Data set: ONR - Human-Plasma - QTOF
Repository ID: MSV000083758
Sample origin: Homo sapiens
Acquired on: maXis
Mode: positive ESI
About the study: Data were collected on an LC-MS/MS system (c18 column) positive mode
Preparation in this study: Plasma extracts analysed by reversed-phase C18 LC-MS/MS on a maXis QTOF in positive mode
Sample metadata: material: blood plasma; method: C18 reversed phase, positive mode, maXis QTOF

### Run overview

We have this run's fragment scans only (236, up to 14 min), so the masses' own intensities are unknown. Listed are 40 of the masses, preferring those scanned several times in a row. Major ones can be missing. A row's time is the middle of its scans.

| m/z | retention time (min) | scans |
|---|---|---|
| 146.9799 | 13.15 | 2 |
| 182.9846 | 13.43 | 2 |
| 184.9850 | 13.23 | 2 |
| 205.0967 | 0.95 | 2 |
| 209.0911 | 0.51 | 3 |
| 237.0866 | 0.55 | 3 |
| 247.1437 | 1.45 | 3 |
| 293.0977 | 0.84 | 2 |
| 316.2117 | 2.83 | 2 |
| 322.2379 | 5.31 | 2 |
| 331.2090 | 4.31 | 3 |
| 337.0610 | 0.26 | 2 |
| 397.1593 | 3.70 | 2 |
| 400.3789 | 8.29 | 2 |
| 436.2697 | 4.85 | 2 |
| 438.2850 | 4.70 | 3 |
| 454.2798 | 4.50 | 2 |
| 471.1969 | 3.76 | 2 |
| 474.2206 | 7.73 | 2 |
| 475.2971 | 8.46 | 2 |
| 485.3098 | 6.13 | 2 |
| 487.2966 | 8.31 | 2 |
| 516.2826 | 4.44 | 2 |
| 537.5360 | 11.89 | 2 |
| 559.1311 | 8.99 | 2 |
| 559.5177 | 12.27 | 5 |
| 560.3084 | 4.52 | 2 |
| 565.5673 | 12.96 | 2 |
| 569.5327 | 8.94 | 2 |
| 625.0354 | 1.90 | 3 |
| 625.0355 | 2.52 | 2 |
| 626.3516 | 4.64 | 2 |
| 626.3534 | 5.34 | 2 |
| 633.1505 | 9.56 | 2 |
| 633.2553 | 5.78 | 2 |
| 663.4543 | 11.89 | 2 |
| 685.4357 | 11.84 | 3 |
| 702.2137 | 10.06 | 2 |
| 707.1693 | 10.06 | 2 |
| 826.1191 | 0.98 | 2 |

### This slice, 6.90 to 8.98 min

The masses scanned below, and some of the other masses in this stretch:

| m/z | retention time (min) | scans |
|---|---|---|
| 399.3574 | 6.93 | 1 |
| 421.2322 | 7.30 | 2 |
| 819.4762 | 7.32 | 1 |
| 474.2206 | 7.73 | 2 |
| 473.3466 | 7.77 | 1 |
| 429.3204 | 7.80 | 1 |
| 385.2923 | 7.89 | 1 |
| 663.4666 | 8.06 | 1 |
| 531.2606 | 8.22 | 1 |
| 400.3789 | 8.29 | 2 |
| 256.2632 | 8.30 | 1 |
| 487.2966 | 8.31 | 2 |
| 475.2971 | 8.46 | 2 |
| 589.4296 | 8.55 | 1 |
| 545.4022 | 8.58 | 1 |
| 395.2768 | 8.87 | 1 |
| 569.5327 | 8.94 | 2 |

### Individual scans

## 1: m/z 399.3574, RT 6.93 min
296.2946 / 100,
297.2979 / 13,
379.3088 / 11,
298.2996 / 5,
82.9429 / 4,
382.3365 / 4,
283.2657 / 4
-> Likely pendecamaine, CCCCCCCCCCCCCCCC(=O)NCCC[N+](C)(C)CC(=O)[O-] or a close isomer (C23H46N2O3, [M+H]+). Likely class: Carboxylic acids and derivatives.
Assigned peaks: 296.2946 C19H38NO+ loss of C4H9NO2

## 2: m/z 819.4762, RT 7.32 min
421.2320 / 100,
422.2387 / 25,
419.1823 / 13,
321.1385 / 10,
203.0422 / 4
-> Ion formula probably C36H78NaO14P2+.

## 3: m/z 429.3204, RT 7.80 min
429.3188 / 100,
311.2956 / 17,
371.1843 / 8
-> Ion formula probably C24H45O6+. This scan alone may not settle the call.
Assigned peaks: 429.3188 C24H45O6+ (precursor); 311.2956 C20H39O2+ loss of C4H6O4

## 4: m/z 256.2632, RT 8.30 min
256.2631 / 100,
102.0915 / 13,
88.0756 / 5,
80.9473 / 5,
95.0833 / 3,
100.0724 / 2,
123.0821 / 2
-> C16H34NO+; most likely C16H33NO as [M+H]+. No structure assigned. This scan alone may not settle the call.
Possible structures for C16H33NO [M+H]+ (probability): Palmitamide, CCCCCCCCCCCCCCCC(N)=O: 0.29; not listed: 0.71
Assigned peaks: 256.2631 C16H34NO+ (precursor); 102.0915 C5H12NO+ loss of C11H22; 88.0756 C4H10NO+ loss of C12H24

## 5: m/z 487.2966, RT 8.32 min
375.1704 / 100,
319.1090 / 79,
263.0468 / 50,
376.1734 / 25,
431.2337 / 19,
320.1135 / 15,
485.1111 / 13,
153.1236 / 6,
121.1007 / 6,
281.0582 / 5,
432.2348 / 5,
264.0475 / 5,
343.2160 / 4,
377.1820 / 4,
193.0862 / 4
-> [M+H]+ of C29H43O4P; best candidate, uncertain: CC(C)(C)c1cc2c(c(C(C)(C)C)c1)OP(=O)(O)Oc1c(cc(C(C)(C)C)cc1C(C)(C)C)C2. Likely class: Organic phosphoric acids and derivatives.
Possible structures for C29H43O4P [M+H]+ (probability): CC(C)(C)c1cc2c(c(C(C)(C)C)c1)OP(=O)(O)Oc1c(cc(C(C)(C)C)cc1C(C)(C)C)C2: 0.58; not listed: 0.42
Assigned peaks: 431.2337 C25H36O4P+ loss of C4H8; 375.1704 C21H28O4P+ loss of C8H16; 319.1090 C17H20O4P+ loss of C12H24; 121.1007 C9H13+

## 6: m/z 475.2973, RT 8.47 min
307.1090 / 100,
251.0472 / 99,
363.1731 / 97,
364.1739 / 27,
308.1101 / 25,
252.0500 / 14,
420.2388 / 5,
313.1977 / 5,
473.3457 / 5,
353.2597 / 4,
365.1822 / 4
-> C28H44O4P+; most likely C28H43O4P as [M+H]+. No structure assigned. Likely class: Organic phosphoric acids and derivatives.
Assigned peaks: 363.1731 C20H28O4P+ loss of C8H16; 307.1090 C16H20O4P+ loss of C12H24

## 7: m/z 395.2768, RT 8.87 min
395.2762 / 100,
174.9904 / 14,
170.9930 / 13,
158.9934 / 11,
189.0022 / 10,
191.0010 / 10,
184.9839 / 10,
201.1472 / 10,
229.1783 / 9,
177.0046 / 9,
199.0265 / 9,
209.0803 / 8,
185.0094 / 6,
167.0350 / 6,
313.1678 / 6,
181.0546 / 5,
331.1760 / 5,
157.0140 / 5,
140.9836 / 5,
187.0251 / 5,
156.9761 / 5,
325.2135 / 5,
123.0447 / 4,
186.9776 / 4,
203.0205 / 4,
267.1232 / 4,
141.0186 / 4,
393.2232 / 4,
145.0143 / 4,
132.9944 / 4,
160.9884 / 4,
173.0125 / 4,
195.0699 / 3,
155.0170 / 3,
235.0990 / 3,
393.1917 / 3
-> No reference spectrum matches. Formula: undetermined. Fragments with one fitting formula: 141.0186 C6H5O4+, 123.0447 C7H7O2+.

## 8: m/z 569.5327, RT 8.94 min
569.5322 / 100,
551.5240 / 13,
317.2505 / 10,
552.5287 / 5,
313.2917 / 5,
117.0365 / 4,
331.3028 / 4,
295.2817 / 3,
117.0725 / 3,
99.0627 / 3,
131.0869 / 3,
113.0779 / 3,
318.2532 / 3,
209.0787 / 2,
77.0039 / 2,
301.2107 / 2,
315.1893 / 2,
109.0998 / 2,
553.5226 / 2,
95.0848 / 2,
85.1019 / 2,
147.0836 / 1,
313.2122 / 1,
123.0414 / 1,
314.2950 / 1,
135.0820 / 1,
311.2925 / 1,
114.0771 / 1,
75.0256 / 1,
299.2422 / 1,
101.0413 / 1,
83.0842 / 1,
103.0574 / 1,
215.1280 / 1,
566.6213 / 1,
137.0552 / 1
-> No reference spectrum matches. Ranked ion formulas (unconfirmed): C36H73O2S+, score 0.10. Losses from the precursor: H2O to 551.5240. Fragments with one fitting formula: 95.0848 C7H11+, 85.1019 C6H13+, 83.0842 C6H11+.

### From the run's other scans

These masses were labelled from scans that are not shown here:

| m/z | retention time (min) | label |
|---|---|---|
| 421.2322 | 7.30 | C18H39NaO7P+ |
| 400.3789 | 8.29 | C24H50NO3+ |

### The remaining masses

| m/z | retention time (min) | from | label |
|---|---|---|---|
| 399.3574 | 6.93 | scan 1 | likely pendecamaine or an isomer, C23H46N2O3 [M+H]+, usually a lab contaminant |
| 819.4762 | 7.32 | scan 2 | tentatively C36H78NaO14P2+ |
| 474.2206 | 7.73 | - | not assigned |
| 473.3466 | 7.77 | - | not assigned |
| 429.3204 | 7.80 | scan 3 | tentatively C24H45O6+ |
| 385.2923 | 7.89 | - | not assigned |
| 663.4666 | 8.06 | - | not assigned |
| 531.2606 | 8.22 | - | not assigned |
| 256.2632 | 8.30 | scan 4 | probably C16H33NO [M+H]+ |
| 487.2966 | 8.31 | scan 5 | tentatively CC(C)(C)c1cc2c(c(C(C)(C)C)c1)OP(=O)(O)Oc1c(cc(C(C)(C)C)cc1C(C)(C)C)C2, C29H43O4P [M+H]+, usually a lab contaminant |
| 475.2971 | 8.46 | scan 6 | probably C28H43O4P [M+H]+ |
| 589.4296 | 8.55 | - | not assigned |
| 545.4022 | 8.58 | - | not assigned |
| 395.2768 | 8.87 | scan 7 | not assigned |
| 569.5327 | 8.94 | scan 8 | not assigned |